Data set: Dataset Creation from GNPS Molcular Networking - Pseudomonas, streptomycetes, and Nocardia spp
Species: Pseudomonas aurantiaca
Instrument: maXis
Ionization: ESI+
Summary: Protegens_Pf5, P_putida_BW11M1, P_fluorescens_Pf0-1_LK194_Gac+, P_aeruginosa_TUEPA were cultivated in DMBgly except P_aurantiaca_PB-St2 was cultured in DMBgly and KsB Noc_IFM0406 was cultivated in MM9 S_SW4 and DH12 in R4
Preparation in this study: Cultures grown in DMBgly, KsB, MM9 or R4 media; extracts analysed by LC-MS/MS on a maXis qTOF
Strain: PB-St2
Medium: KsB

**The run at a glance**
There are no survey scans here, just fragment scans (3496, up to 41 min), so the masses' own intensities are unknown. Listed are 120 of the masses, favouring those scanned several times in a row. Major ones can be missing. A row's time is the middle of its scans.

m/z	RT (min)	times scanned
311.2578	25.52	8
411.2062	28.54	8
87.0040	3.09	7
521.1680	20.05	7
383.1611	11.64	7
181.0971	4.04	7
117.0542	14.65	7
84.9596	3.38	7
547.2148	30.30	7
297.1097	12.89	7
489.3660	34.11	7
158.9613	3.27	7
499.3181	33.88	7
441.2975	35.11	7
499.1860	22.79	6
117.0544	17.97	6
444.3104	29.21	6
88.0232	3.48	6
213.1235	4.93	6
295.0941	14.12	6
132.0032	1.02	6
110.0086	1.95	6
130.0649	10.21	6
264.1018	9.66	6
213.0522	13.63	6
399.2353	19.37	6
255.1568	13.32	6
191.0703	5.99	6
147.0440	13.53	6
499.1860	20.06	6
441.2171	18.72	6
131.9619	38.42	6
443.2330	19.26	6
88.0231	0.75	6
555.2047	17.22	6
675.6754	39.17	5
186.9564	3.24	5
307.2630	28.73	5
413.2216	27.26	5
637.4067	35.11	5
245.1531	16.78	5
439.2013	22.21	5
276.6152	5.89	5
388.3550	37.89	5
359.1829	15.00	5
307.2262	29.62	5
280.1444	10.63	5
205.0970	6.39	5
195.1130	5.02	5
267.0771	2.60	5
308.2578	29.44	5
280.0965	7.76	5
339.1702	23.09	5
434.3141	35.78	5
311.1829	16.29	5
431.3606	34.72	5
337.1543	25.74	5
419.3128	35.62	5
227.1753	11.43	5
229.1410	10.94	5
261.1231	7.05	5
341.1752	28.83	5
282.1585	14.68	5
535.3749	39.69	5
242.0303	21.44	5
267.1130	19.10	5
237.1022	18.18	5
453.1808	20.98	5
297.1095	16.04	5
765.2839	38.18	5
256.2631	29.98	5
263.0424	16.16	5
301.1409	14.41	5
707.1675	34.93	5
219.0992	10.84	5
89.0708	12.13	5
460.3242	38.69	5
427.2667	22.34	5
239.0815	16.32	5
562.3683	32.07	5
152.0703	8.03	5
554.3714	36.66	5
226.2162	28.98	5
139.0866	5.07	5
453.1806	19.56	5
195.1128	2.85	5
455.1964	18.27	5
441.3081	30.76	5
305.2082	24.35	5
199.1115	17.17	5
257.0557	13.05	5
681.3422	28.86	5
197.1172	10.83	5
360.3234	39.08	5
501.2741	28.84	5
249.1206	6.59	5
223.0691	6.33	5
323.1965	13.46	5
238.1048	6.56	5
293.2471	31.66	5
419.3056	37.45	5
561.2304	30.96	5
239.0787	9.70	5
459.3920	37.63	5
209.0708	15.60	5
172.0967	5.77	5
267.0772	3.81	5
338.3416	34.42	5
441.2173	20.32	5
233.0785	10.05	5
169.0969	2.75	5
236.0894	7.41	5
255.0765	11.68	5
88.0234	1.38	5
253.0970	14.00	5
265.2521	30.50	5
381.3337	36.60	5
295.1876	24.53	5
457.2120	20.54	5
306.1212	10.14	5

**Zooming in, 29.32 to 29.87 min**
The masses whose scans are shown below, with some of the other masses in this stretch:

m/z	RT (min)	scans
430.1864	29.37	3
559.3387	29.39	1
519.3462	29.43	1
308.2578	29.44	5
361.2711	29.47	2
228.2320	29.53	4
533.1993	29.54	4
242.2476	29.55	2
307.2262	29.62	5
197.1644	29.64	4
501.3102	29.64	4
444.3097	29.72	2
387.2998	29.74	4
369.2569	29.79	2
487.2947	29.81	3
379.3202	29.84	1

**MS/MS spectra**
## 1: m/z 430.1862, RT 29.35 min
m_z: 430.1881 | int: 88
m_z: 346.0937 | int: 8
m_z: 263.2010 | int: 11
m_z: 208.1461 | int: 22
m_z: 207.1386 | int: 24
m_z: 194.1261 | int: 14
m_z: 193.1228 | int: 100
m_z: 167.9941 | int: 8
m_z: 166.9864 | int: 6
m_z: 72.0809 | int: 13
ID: Small ions: 72.0809 C4H10N+. No formula scored well. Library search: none.

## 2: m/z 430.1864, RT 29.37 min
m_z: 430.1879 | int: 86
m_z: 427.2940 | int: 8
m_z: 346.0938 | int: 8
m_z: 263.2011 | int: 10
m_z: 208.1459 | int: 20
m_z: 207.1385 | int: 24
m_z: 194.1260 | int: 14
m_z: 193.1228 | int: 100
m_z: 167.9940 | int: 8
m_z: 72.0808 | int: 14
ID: Small ions: 72.0808 C4H10N+. No formula scored well. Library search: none.

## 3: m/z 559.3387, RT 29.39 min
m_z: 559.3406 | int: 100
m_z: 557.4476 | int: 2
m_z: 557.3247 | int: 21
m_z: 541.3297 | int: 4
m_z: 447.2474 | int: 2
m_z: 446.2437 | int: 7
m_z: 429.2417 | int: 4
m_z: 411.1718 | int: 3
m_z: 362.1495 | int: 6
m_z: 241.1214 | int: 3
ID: Neutral losses: H2O to 541.3297. Candidate ion formulas, none certain: C34H48NaO5+, score 0.09. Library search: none.

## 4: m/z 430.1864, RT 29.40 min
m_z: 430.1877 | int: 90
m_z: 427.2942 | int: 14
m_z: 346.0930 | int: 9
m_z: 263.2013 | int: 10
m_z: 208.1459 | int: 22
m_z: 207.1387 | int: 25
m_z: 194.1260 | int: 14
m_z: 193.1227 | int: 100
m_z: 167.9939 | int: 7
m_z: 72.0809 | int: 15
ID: Small ions: 72.0809 C4H10N+. No formula scored well. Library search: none.

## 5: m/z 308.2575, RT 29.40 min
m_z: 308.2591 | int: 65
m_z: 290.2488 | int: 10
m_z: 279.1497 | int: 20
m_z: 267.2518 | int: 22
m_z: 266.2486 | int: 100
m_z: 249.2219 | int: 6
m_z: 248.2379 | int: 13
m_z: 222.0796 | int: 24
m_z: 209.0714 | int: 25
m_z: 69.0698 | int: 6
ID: Ion formula C19H34NO2+; adduct and structure open. Estimated probability 0.99.

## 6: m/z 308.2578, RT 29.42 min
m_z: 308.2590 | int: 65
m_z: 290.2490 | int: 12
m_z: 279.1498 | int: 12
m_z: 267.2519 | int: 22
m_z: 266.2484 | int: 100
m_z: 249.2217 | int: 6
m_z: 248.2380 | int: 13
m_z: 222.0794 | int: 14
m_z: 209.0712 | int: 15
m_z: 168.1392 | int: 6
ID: Ion formula C19H34NO2+; adduct and structure open. Estimated probability 0.99.

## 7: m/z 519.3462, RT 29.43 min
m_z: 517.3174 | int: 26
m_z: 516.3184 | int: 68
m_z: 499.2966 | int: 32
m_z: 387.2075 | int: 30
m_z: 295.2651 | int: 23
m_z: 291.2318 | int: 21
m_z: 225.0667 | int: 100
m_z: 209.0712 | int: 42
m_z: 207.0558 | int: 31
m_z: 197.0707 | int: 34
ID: No formula scored well. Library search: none.

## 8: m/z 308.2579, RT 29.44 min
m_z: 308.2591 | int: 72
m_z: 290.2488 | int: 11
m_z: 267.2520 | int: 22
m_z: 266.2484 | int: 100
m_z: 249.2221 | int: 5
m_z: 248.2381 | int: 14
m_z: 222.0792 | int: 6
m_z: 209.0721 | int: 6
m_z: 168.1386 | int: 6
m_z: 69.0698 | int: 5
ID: Ion formula C19H34NO2+; adduct and structure open. Estimated probability 0.99.

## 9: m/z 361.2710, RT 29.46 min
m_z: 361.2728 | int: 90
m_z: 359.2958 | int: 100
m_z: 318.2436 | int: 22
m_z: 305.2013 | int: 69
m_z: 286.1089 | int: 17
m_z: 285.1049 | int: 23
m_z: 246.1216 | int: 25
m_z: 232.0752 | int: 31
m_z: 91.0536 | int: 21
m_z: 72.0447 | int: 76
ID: Small ions: 72.0447 C3H6NO+. No formula scored well. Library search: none.

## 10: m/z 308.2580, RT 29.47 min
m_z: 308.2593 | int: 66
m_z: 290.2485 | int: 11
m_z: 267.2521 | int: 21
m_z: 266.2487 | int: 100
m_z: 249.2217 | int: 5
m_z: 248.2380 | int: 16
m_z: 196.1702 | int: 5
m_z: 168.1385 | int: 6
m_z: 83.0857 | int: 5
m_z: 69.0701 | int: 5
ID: Ion formula C19H34NO2+; adduct and structure open. Estimated probability 0.99.

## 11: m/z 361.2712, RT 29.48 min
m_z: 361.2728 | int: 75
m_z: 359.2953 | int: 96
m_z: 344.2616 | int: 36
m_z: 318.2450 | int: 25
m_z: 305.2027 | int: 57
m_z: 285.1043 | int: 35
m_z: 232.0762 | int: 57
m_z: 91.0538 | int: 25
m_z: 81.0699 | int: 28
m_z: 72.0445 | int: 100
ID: Small ions: 91.0538 C7H7+, 81.0699 C6H9+, 72.0445 C3H6NO+. Often a marker: 91.0538 (benzyl or tropylium); isomers are possible. No formula scored well. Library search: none.

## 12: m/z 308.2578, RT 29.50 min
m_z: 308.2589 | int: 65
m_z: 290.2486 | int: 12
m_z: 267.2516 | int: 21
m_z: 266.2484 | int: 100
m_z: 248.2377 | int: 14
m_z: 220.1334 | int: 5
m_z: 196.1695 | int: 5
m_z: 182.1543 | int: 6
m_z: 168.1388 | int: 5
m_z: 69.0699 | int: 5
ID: Ion formula C19H34NO2+; adduct and structure open. Estimated probability 0.99.

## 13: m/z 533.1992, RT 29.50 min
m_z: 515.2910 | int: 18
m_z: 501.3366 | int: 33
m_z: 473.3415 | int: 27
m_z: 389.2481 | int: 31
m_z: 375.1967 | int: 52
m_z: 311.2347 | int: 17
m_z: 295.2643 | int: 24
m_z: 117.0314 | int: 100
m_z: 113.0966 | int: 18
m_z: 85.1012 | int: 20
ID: Ion C26H38NaO6S2+, likely [M+Na]+ of C26H38O6S2; structure open. This scan alone may not settle the call. Estimated probability 0.78.
Possible structures for C26H38O6S2 [M+Na]+ (probability):
- CCCCCCCCCCCCCC(S(=O)(=O)Oc1ccccc1)S(=O)(=O)Oc1ccccc1 (in silico): 0.10
- none of these: 0.90

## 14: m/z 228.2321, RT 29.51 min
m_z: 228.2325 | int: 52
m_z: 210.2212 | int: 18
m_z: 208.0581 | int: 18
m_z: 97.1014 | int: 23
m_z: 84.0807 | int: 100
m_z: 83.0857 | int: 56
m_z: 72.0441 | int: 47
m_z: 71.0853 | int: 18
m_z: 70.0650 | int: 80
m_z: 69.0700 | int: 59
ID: Fragment formulas: 84.0807 C5H10N+, 70.0650 C4H8N+, 69.0700 C5H9+. Ion C14H30NO+, likely [M+H]+ of C14H29NO; structure open. Estimated probability 0.82.

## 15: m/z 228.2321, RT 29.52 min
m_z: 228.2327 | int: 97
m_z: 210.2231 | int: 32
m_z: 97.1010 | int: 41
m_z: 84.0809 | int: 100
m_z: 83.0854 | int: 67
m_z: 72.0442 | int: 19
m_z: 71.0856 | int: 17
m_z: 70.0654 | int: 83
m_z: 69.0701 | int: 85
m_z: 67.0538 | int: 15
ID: Ion C14H30NO+, likely [M+H]+ of C14H29NO; structure open. Estimated probability 0.92.
Possible structures for C14H29NO [M+H]+ (probability):
- N-tetradecylidenehydroxylamine, CCCCCCCCCCCCCC=NO: 0.14
- none of these: 0.86

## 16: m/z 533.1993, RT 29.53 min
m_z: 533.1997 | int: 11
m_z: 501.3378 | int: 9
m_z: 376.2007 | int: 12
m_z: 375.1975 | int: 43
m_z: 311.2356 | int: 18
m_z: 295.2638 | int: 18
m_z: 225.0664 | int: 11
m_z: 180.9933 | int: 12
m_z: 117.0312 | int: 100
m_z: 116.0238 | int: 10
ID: Fragment formulas: 311.2356 C20H32NaO+, 295.2638 C19H35O2+, 180.9933 C6H6NaO3S+, 117.0312 C6H6NaO+. Ion C26H38NaO6S2+, likely [M+Na]+ of C26H38O6S2; structure open. Estimated probability 0.76.
Possible structures for C26H38O6S2 [M+Na]+ (probability):
- CCCCCCCCCCCCCC(S(=O)(=O)Oc1ccccc1)S(=O)(=O)Oc1ccccc1 (in silico): 0.14
- none of these: 0.86

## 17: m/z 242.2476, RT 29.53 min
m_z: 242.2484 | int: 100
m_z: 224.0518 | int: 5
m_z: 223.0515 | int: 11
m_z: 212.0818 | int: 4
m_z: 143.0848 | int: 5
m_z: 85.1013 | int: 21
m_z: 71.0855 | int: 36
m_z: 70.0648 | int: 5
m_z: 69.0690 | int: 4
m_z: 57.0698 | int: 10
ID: Best ion formula, uncertain: C15H32NO+. Estimated probability 0.86.

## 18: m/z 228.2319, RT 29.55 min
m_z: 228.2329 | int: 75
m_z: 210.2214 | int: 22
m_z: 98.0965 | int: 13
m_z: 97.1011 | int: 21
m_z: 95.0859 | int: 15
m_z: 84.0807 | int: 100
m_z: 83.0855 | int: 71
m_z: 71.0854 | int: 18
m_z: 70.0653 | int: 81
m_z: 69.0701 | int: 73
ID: Ion C14H30NO+, likely [M+H]+ of C14H29NO; structure open. Estimated probability 0.93.
Possible structures for C14H29NO [M+H]+ (probability):
- N-tetradecylidenehydroxylamine, CCCCCCCCCCCCCC=NO: 0.14
- none of these: 0.86

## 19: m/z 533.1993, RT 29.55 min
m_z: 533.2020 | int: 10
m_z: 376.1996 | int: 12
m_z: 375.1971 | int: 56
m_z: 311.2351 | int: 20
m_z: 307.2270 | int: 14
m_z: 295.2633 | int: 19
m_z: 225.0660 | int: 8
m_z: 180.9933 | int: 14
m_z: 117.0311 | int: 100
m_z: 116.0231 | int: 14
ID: Ion C26H38NaO6S2+, likely [M+Na]+ of C26H38O6S2; structure open. Estimated probability 0.78.
Possible structures for C26H38O6S2 [M+Na]+ (probability):
- CCCCCCCCCCCCCC(S(=O)(=O)Oc1ccccc1)S(=O)(=O)Oc1ccccc1 (in silico): 0.14
- none of these: 0.86

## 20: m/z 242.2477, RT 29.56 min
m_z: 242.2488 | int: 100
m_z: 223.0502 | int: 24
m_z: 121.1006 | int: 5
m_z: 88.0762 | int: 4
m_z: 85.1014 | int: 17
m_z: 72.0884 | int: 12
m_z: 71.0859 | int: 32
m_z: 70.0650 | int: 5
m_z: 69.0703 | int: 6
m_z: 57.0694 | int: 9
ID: Ion C15H32NO+, likely [M+H]+ of C15H31NO; structure open. Estimated probability 0.81.
Possible structures for C15H31NO [M+H]+ (probability):
- N-tridecylacetamide, CCCCCCCCCCCCCNC(C)=O: 0.14
- octapinol, CCCC(CCC)CC1CCN(CCO)CC1: 0.04
- none of these: 0.82

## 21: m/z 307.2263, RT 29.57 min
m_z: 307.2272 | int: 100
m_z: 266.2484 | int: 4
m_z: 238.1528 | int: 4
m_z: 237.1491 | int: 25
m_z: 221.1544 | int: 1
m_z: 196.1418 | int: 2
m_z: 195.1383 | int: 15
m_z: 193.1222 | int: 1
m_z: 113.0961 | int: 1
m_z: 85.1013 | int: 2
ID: Fragment formulas: 237.1491 C14H21O3+, 195.1383 C12H19O2+, 85.1013 C6H13+. Ion C19H31O3+, likely [M+H]+ of C19H30O3; structure open. Estimated probability 0.91.

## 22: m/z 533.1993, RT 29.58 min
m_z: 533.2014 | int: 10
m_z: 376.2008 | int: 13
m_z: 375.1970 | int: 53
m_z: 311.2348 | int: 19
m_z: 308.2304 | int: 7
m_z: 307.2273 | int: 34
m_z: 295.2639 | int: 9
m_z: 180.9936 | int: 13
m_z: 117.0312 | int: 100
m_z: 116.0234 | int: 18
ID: Ion C26H38NaO6S2+, likely [M+Na]+ of C26H38O6S2; structure open. Estimated probability 0.79.
Possible structures for C26H38O6S2 [M+Na]+ (probability):
- CCCCCCCCCCCCCC(S(=O)(=O)Oc1ccccc1)S(=O)(=O)Oc1ccccc1 (in silico): 0.14
- none of these: 0.86

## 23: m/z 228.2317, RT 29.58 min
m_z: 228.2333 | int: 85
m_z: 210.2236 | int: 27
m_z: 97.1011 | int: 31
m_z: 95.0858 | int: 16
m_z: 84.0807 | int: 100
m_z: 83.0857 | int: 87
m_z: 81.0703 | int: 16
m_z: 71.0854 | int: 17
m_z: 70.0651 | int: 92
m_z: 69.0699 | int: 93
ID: Ion C14H30NO+, likely [M+H]+ of C14H29NO; structure open. Estimated probability 0.93.
Possible structures for C14H29NO [M+H]+ (probability):
- N-tetradecylidenehydroxylamine, CCCCCCCCCCCCCC=NO: 0.14
- none of these: 0.86

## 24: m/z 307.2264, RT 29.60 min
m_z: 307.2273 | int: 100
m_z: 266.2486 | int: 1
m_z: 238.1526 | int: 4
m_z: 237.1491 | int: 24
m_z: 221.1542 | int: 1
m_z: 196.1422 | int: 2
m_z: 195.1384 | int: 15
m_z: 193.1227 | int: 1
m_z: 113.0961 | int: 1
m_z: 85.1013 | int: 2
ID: Fragments: 237.1491 C14H21O3+, 195.1384 C12H19O2+, 193.1227 C12H17O2+, 113.0961 C7H13O+, 85.1013 C6H13+. Ion C19H31O3+, likely [M+H]+ of C19H30O3; structure open. Estimated probability 0.92.

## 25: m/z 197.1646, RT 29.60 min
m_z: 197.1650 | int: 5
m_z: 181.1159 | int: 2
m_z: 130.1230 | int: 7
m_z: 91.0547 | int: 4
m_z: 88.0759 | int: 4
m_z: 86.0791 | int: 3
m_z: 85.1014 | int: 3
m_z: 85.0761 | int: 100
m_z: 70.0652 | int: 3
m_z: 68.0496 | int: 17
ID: Fragment formulas: 130.1230 C7H16NO+, 91.0547 C7H7+, 88.0759 C4H10NO+, 85.0761 C4H9N2+, 68.0496 C4H6N+. Ion formula C11H21N2O+; adduct and structure open. Estimated probability 0.99.

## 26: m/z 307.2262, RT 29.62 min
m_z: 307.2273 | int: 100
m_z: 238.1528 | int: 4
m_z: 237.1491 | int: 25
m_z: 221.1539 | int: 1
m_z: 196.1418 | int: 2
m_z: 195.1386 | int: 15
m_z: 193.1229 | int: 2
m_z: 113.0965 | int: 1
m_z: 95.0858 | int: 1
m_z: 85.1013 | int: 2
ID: Ion formula C19H31O3+; adduct and structure open. Estimated probability 0.95.

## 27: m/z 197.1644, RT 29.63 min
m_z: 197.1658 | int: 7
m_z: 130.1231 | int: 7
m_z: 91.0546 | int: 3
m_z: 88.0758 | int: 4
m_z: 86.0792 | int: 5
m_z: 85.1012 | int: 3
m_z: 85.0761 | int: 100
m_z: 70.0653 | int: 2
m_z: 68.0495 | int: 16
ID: Ion formula C11H21N2O+; adduct and structure open. Estimated probability 0.99.

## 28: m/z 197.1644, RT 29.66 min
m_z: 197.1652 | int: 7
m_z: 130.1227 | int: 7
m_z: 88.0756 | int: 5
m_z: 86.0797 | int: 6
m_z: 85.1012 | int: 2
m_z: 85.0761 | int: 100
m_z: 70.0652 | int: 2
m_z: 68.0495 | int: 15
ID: Ion formula C11H21N2O+; adduct and structure open. Estimated probability 0.99.

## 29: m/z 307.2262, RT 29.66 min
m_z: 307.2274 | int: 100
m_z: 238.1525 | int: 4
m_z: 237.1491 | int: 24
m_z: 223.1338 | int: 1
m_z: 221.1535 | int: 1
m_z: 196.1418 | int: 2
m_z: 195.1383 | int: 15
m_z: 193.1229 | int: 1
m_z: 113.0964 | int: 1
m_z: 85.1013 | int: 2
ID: Ion formula C19H31O3+; adduct and structure open. Estimated probability 0.95.

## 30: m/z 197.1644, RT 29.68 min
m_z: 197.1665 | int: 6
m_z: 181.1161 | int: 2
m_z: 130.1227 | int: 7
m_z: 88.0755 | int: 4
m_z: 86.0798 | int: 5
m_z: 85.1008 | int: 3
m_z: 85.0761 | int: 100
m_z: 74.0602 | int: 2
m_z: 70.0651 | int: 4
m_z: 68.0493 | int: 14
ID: Ion C11H21N2O+, likely [M+H]+ of C11H20N2O; structure open. Estimated probability 0.89.
Possible structures for C11H20N2O [M+H]+ (probability):
- N-(but-2-enylideneamino)heptanamide, CC=CC=NNC(=O)CCCCCC: 0.21
- CCCCCCC(=O)NC(=N)C1CC1 (in silico): 0.03
- none of these: 0.76

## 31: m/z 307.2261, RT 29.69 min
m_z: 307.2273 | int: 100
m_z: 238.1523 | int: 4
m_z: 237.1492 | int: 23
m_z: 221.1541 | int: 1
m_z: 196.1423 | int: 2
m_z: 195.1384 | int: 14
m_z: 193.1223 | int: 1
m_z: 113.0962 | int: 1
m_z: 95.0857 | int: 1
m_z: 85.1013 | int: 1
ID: Ion C19H31O3+, likely [M+H]+ of C19H30O3; structure open. Estimated probability 0.92.

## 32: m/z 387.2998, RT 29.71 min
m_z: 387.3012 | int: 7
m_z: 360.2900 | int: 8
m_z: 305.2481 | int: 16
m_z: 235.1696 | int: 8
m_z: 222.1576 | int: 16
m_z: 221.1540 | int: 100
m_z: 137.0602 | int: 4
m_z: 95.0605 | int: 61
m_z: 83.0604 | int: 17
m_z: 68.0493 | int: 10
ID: Ion C24H39N2O2+, likely [M+H]+ of C24H38N2O2; structure open. Estimated probability 0.76.

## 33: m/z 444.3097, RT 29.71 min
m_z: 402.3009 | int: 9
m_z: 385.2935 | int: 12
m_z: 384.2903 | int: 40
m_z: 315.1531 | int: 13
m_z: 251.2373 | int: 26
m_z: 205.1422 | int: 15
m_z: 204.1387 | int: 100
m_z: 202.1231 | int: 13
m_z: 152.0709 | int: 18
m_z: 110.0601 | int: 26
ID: Ion formula C27H42NO4+; adduct and structure open. Estimated probability 0.96.

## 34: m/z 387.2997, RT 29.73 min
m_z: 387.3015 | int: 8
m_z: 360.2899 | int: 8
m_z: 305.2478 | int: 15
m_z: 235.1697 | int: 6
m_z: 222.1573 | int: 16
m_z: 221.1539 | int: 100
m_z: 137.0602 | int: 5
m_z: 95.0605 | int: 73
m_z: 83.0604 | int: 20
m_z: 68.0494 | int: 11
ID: Ion C24H39N2O2+, likely [M+H]+ of C24H38N2O2; structure open. Estimated probability 0.76.

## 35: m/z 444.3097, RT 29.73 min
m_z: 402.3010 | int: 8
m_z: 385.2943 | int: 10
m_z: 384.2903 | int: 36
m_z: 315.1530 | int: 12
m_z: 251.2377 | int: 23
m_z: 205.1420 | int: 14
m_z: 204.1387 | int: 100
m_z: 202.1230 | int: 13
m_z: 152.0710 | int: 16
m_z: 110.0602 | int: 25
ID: Assigned ions: 384.2903 C25H38NO2+, 204.1387 C13H18NO+. Ion formula C27H42NO4+; adduct and structure open. Estimated probability 0.96.

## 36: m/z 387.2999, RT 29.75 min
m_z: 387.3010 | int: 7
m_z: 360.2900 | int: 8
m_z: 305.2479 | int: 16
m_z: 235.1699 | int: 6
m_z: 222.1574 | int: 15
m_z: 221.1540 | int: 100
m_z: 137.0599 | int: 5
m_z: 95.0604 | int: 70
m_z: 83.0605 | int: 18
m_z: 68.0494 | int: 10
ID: Ion C24H39N2O2+, likely [M+H]+ of C24H38N2O2; structure open. Estimated probability 0.76.

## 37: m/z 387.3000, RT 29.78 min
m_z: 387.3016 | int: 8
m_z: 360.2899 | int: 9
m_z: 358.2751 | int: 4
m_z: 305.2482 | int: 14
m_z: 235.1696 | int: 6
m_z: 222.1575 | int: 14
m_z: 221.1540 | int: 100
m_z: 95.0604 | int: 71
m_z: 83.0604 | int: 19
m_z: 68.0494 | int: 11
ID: Fragment formulas: 221.1540 C14H21O2+, 95.0604 C5H7N2+. Ion C24H39N2O2+, likely [M+H]+ of C24H38N2O2; structure open. Estimated probability 0.76.

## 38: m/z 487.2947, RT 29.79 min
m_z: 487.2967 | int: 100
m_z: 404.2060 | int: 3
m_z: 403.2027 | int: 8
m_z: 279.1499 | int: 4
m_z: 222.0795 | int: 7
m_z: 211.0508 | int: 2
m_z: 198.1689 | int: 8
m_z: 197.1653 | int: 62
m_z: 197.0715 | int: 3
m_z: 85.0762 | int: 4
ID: Small ions: 85.0762 C4H9N2+. Candidate ion formulas, none certain: C31H39N2O3+, score 0.38. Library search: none.

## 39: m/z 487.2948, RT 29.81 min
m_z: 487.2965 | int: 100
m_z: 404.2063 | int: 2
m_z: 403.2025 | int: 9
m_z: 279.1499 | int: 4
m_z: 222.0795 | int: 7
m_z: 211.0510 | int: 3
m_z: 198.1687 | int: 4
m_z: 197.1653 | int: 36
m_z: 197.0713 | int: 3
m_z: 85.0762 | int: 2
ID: Small ions: 85.0762 C4H9N2+. Candidate ion formulas, none certain: C31H39N2O3+, score 0.55. If right, neutral C31H38N2O3, [M+H]+. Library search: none.

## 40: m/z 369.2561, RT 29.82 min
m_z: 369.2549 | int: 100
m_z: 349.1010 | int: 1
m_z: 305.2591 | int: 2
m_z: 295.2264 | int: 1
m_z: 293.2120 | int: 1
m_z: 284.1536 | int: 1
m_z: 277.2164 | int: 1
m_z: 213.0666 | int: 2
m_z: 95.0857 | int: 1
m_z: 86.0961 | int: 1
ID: Small ions: 95.0857 C7H11+, 86.0961 C5H12N+. Often a marker: 86.0961 (leucine or isoleucine immonium); isomers are possible. No formula scored well. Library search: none.

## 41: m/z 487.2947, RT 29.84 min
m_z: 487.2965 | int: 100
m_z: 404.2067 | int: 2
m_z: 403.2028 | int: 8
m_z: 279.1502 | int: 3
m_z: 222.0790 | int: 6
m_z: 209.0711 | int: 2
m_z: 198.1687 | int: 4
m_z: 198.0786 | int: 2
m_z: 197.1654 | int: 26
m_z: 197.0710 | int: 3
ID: Candidate ion formulas, none certain: C31H39N2O3+, score 0.53. If right, neutral C31H38N2O3, [M+H]+. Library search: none.

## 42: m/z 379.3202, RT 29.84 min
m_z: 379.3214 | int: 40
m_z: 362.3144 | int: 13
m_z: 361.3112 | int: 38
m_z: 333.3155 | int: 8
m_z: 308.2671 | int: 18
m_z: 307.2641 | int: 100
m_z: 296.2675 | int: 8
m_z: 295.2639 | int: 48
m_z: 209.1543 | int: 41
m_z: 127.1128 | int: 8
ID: Ion formula C24H43O3+; adduct and structure open. Estimated probability 0.99.

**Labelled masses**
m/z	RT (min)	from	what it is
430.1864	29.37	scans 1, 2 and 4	no label
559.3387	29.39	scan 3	no label
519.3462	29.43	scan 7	no label
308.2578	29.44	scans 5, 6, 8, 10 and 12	C19H34NO2+
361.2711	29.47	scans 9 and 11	no label
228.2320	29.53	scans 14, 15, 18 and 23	probably C14H29NO [M+H]+
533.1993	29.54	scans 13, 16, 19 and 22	probably C26H38O6S2 [M+Na]+
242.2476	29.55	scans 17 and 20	probably C15H31NO [M+H]+
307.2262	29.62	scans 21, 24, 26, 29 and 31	probably C19H30O3 [M+H]+
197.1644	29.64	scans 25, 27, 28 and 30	probably C11H20N2O [M+H]+
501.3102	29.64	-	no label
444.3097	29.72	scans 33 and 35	C27H42NO4+
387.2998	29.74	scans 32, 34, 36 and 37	probably C24H38N2O2 [M+H]+
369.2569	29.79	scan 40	no label
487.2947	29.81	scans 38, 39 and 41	no label
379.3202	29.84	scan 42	C24H43O3+